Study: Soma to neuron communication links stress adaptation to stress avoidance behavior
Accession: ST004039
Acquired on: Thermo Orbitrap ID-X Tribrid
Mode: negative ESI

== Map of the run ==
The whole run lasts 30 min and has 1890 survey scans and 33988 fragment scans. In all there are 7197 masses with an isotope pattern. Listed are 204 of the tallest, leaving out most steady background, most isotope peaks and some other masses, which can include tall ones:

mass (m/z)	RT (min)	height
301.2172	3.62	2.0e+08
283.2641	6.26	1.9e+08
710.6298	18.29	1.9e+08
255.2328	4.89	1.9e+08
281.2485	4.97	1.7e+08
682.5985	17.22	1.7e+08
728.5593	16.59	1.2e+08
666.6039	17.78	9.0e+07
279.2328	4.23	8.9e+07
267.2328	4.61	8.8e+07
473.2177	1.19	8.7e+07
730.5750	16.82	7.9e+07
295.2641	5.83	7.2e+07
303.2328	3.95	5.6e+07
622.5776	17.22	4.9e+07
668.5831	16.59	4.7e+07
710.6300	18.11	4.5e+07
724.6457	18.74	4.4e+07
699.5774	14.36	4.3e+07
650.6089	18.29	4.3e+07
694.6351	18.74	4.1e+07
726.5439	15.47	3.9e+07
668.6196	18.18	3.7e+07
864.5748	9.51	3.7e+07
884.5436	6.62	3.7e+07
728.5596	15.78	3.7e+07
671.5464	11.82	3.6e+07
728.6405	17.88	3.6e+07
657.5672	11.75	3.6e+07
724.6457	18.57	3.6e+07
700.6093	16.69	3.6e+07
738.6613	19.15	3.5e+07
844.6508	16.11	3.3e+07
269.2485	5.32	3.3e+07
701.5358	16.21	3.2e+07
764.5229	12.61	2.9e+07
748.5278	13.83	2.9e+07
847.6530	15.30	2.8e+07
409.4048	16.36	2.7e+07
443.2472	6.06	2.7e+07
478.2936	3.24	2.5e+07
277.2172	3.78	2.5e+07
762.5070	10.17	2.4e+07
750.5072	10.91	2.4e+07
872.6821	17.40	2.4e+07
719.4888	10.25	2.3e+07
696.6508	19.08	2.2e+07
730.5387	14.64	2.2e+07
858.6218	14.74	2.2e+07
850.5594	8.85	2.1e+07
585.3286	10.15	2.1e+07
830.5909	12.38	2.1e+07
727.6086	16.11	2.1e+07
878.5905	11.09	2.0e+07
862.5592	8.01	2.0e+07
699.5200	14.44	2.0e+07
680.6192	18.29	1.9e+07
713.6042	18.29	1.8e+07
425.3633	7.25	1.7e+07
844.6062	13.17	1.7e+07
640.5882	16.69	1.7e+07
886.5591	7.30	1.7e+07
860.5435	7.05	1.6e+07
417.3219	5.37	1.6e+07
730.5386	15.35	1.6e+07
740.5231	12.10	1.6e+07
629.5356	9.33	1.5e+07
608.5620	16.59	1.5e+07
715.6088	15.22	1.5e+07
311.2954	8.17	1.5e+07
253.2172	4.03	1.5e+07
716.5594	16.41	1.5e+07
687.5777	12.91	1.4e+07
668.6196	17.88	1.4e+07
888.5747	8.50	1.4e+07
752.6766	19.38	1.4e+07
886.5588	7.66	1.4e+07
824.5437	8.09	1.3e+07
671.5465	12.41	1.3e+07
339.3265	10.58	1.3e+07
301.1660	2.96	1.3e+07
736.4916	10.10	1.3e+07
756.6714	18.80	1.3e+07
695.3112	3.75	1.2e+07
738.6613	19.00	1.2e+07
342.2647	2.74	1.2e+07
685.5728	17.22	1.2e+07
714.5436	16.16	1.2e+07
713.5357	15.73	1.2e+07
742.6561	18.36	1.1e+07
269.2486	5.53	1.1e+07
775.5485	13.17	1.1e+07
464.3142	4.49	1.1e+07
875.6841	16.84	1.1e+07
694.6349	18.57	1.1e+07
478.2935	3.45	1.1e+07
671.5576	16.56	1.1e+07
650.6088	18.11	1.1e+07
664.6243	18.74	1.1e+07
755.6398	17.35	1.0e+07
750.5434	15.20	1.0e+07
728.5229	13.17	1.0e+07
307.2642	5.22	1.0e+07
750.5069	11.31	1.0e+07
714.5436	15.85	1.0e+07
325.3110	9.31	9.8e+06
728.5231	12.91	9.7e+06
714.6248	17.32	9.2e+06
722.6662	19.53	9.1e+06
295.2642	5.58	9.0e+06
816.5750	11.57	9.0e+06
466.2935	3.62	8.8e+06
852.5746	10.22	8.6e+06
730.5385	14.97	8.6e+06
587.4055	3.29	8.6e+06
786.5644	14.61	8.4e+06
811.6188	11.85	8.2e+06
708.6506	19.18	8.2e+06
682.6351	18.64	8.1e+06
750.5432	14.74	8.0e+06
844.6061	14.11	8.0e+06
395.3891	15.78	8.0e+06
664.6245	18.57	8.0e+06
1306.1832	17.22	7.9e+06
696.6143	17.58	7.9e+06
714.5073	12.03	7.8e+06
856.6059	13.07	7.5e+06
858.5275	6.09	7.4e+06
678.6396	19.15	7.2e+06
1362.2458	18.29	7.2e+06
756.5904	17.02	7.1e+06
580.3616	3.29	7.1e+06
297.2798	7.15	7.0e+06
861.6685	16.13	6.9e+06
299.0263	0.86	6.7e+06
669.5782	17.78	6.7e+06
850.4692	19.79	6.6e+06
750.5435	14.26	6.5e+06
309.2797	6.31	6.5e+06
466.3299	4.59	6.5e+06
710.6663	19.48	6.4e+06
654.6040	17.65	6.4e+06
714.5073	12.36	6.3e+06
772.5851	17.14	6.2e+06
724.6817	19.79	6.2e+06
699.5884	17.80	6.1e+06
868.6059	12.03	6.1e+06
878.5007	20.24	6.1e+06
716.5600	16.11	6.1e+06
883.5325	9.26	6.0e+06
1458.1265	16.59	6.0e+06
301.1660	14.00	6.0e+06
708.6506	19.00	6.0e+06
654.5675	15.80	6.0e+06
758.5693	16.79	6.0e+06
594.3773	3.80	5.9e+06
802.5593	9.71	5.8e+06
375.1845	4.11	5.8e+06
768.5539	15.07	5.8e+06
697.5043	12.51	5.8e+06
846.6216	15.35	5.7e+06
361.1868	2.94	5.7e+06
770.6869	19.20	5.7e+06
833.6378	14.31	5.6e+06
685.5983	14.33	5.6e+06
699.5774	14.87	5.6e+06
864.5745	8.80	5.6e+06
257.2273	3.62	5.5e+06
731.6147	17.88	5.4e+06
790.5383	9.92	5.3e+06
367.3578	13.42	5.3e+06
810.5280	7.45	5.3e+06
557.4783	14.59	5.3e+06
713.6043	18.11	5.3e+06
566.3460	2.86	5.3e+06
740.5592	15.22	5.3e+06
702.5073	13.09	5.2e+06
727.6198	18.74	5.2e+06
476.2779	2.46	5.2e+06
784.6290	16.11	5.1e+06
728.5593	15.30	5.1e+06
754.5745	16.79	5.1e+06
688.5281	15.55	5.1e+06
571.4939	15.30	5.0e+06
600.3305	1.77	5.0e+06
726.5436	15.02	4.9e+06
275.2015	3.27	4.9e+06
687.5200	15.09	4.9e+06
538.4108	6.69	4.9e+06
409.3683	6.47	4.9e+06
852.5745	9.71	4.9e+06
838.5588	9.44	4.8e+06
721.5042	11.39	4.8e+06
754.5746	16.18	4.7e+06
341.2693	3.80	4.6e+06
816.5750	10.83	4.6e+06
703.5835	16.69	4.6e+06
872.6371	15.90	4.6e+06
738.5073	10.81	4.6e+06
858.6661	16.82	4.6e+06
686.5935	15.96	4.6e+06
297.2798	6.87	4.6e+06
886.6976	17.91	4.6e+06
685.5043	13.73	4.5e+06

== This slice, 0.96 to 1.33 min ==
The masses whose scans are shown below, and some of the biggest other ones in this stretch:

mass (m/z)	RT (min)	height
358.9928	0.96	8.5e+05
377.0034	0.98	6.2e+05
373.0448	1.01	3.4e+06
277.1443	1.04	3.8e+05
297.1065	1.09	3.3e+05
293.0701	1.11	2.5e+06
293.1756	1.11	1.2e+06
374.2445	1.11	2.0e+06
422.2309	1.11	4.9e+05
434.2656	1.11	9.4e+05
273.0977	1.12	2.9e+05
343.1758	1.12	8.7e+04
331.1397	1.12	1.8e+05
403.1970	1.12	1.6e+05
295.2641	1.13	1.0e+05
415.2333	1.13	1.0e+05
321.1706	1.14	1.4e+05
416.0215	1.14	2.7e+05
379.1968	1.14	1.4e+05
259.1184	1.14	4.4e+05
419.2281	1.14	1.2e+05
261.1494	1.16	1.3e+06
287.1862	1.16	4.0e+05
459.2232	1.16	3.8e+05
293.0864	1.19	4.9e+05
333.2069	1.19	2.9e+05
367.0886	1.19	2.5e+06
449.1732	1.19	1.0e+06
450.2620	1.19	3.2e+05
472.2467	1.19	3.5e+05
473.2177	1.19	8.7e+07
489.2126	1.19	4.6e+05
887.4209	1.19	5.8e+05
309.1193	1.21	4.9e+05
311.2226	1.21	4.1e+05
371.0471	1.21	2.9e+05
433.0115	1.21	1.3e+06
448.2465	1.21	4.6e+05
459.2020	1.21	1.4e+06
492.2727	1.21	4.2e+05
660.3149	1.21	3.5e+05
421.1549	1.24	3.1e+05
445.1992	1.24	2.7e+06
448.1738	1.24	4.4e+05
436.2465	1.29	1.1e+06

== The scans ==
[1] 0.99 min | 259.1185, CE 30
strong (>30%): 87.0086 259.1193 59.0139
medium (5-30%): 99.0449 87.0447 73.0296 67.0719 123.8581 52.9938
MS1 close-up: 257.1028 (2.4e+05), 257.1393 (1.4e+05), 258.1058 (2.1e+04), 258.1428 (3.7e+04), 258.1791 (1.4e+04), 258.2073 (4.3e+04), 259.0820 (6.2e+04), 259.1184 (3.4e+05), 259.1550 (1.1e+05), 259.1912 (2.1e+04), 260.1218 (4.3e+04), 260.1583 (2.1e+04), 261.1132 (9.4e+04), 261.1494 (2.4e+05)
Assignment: Composition C12H19O6-; not identified further.
Fragment ions:
259.1193 = C12H19O6- (precursor)
99.0449 = C5H7O2-
87.0447 = C4H7O2-
87.0086 = C3H3O3-
73.0296 = C3H5O2-
59.0139 = C2H3O2-

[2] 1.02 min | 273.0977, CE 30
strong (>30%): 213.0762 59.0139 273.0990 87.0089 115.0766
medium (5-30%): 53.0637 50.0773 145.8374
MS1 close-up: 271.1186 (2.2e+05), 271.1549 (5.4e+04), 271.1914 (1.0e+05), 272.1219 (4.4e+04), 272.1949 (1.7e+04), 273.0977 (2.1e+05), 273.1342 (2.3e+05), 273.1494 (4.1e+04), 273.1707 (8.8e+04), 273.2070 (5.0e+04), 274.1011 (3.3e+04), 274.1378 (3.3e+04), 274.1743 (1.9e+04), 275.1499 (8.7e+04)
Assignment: Composition C12H17O7-; not identified further.
Fragment ions:
273.0990 = C12H17O7- (precursor)
213.0762 = C10H13O5- loss of C2H4O2
115.0766 = C6H11O2-
87.0089 = C3H3O3-
59.0139 = C2H3O2-

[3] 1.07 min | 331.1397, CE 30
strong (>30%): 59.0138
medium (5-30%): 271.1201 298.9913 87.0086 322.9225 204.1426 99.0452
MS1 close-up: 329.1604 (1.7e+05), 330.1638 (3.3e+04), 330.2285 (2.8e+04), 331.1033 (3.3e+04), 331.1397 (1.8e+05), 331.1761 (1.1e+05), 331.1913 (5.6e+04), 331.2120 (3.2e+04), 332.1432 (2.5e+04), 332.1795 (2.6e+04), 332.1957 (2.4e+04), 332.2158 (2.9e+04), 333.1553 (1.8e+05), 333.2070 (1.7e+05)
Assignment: Composition C15H23O8-; not identified further.
Fragment ions:
99.0452 = C5H7O2-
87.0086 = C3H3O3-
59.0138 = C2H3O2-

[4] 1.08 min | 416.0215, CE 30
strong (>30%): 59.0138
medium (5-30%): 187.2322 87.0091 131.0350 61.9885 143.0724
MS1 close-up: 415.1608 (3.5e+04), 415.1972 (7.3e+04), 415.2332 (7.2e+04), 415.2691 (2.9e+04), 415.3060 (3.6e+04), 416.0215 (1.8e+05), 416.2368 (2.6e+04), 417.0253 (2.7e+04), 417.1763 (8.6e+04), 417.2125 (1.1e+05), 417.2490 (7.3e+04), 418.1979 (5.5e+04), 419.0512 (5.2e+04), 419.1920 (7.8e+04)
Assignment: Ion C13H10N3O13-; neutral C13H11N3O13, RDBE 10; structure open.
Fragment ions:
87.0091 = C3H3O3-
59.0138 = C2H3O2-

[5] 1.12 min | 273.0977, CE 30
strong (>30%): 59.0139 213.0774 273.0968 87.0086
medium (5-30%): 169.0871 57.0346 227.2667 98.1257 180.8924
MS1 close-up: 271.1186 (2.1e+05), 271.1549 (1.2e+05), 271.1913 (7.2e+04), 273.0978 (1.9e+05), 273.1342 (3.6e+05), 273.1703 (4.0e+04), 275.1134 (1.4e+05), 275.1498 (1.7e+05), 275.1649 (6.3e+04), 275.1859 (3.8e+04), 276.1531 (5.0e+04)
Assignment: Composition C12H17O7-; not identified further.
Fragment ions:
273.0968 = C12H17O7- (precursor)
213.0774 = C10H13O5- loss of C2H4O2
169.0871 = C9H13O3-
87.0086 = C3H3O3-
59.0139 = C2H3O2-
57.0346 = C3H5O-

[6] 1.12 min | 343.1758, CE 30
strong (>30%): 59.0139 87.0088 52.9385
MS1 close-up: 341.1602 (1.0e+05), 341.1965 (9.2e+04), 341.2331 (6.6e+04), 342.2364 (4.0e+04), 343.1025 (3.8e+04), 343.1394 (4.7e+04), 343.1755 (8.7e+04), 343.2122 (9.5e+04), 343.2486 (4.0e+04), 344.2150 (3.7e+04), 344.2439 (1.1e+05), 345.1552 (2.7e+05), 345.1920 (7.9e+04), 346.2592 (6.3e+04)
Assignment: Composition C17H27O7-; not identified further.
Fragment ions:
87.0088 = C3H3O3-
59.0139 = C2H3O2-

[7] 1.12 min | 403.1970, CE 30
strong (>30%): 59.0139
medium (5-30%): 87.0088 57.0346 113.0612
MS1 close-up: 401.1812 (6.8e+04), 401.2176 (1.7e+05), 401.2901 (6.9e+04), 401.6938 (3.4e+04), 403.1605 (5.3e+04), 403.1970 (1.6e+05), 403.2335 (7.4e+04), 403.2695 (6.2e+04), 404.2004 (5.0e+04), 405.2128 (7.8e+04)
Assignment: Composition C19H31O9-; not identified further.
Fragment ions:
113.0612 = C6H9O2-
87.0088 = C3H3O3-
59.0139 = C2H3O2-
57.0346 = C3H5O-

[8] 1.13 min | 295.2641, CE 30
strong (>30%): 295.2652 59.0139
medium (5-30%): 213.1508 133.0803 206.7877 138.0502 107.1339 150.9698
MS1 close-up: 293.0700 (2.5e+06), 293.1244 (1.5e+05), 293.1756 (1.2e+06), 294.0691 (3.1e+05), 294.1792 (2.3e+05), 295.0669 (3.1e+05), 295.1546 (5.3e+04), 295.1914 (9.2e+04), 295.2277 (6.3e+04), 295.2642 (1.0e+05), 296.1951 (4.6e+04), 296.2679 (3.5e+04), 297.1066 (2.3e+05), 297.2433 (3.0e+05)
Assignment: Tentative composition C19H35O2-. This scan alone may not settle the call. The spectrum may be mixed.

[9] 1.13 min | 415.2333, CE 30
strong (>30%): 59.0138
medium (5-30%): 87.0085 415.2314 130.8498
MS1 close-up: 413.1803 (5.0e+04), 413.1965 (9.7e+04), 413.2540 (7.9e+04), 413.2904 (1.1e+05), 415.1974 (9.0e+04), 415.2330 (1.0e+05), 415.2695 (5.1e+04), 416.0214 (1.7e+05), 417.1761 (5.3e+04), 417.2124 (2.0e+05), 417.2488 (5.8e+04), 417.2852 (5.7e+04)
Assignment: Composition C21H35O8-; not identified further.
Fragment ions:
415.2314 = C21H35O8- (precursor)
87.0085 = C3H3O3-
59.0138 = C2H3O2-

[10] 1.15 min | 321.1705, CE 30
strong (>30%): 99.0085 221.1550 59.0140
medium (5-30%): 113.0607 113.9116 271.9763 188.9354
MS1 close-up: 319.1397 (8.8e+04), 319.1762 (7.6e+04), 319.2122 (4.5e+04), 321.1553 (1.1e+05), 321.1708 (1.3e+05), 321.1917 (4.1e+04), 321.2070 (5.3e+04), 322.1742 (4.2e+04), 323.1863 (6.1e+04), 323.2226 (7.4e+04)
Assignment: Composition C18H25O5-; not identified further.
Fragment ions:
221.1550 = C14H21O2-
113.0607 = C6H9O2-
99.0085 = C4H3O3-
59.0140 = C2H3O2-

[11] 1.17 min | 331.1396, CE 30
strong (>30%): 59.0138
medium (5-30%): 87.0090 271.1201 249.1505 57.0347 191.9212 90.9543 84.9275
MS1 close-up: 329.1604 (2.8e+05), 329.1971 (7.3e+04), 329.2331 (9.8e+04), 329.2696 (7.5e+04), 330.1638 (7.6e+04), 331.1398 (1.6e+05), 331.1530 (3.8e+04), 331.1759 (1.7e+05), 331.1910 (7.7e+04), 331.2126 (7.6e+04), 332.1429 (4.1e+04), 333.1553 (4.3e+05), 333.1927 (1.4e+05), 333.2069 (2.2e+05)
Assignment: Composition C15H23O8-; not identified further.
Fragment ions:
87.0090 = C3H3O3-
59.0138 = C2H3O2-
57.0347 = C3H5O-

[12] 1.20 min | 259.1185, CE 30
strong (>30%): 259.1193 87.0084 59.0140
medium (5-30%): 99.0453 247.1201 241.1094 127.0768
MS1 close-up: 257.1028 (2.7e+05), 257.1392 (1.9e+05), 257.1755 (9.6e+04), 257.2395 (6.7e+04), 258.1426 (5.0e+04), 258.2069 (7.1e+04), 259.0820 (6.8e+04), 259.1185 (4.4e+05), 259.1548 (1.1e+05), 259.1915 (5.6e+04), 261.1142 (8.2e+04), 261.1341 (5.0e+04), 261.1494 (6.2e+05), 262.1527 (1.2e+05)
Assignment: Composition C12H19O6-; not identified further.
Fragment ions:
259.1193 = C12H19O6- (precursor)
127.0768 = C7H11O2-
99.0453 = C5H7O2-
87.0084 = C3H3O3-
59.0140 = C2H3O2-

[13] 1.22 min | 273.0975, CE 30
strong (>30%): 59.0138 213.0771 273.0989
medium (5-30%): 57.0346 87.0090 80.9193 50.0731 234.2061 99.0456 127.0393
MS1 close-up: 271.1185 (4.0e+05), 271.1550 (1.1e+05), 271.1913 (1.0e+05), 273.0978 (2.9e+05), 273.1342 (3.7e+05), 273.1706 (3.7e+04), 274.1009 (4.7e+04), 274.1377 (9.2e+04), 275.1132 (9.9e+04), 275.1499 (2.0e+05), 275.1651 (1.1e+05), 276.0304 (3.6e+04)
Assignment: Composition C12H17O7-; not identified further.
Fragment ions:
273.0989 = C12H17O7- (precursor)
213.0771 = C10H13O5- loss of C2H4O2
127.0393 = C6H7O3-
99.0456 = C5H7O2-
87.0090 = C3H3O3-
59.0138 = C2H3O2-
57.0346 = C3H5O-

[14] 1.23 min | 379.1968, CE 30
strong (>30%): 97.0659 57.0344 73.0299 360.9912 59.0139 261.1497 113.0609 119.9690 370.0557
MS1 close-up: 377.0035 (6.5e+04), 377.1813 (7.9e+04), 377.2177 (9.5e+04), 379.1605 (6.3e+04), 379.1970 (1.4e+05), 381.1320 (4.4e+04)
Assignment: Tentative composition C17H31O9-.
Fragment ions:
261.1497 = C16H21O3-
113.0609 = C6H9O2-
97.0659 = C6H9O-
73.0299 = C3H5O2-
59.0139 = C2H3O2-
57.0344 = C3H5O-

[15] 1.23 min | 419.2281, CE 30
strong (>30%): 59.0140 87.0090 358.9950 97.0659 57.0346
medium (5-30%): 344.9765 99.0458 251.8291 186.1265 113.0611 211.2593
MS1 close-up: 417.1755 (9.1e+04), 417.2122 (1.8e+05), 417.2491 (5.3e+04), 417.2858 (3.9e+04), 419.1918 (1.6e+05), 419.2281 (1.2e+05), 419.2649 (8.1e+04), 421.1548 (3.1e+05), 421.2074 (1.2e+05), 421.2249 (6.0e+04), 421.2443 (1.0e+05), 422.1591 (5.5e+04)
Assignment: Tentative composition C20H35O9-. The spectrum may be mixed.
Fragment ions:
113.0611 = C6H9O2-
99.0458 = C5H7O2-
97.0659 = C6H9O-
87.0090 = C3H3O3-
59.0140 = C2H3O2-
57.0346 = C3H5O-

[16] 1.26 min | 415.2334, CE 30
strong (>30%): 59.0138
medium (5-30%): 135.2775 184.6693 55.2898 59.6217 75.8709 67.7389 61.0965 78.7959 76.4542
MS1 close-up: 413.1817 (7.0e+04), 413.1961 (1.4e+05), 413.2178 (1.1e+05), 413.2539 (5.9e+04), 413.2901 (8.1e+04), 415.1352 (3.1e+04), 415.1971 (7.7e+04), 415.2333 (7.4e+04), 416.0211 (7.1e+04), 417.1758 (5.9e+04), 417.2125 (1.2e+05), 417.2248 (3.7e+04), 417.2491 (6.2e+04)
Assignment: Composition C21H35O8-; not identified further. This scan alone may not settle the call. Some main peaks are unassigned, so the spectrum may be mixed. The spectrum may be mixed.

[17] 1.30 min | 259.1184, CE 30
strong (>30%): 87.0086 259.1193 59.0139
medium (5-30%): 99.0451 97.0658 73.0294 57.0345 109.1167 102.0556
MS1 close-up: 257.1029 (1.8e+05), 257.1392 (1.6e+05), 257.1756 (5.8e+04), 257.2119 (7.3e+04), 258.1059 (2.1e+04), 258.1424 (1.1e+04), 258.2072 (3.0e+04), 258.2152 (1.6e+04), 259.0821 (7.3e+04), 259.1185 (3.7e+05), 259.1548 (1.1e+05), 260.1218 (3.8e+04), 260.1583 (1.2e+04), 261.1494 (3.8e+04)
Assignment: Composition C12H19O6-; not identified further.
Fragment ions:
259.1193 = C12H19O6- (precursor)
99.0451 = C5H7O2-
97.0658 = C6H9O-
87.0086 = C3H3O3-
73.0294 = C3H5O2-
59.0139 = C2H3O2-
57.0345 = C3H5O-

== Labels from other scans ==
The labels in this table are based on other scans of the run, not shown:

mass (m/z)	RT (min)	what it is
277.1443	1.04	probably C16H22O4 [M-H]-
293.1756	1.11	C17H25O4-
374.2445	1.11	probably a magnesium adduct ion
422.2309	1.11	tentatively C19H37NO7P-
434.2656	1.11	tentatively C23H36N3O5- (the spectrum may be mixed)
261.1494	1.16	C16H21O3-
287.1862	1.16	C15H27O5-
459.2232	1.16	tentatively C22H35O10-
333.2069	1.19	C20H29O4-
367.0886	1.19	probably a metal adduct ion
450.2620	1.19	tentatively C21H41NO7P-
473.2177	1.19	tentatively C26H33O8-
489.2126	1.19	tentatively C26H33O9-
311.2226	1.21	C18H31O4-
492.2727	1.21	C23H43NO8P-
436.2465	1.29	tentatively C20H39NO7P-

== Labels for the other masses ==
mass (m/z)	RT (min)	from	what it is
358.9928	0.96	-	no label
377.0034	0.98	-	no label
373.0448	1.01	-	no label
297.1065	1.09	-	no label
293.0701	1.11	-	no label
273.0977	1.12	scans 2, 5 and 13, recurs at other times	C12H17O7- (perhaps background, or a peak's tail)
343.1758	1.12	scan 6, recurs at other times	C17H27O7- (perhaps background, or a peak's tail)
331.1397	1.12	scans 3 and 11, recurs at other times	C15H23O8- (perhaps background, or a peak's tail)
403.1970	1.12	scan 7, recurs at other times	C19H31O9- (perhaps background, or a peak's tail)
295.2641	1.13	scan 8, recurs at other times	tentatively C19H35O2- (the spectrum may be mixed) (perhaps background, or a peak's tail)
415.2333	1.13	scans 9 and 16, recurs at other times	C21H35O8- (perhaps background, or a peak's tail)
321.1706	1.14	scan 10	C18H25O5-
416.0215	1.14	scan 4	C13H10N3O13-
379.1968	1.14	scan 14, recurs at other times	tentatively C17H31O9- (perhaps background, or a peak's tail)
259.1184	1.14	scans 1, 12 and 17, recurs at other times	C12H19O6- (perhaps background, or a peak's tail)
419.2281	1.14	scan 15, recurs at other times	tentatively C20H35O9- (the spectrum may be mixed) (perhaps background, or a peak's tail)
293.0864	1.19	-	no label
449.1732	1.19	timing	probably [M+Cl]- of the molecule that gives 473.2177 (tentatively C24H30O6)
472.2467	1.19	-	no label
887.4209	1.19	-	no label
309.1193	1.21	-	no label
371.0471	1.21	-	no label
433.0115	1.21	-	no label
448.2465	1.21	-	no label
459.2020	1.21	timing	probably [M+HCOO]- of the molecule that gives 473.2177 (tentatively C24H30O6)
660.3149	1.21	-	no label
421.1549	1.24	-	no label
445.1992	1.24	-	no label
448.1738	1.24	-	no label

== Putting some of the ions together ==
- At 1.19 min, 3 masses probably come from one molecule, C24H30O6: 473.2177 [M+CH3COO]-, 459.2020 [M+HCOO]- and 449.1732 [M+Cl]-.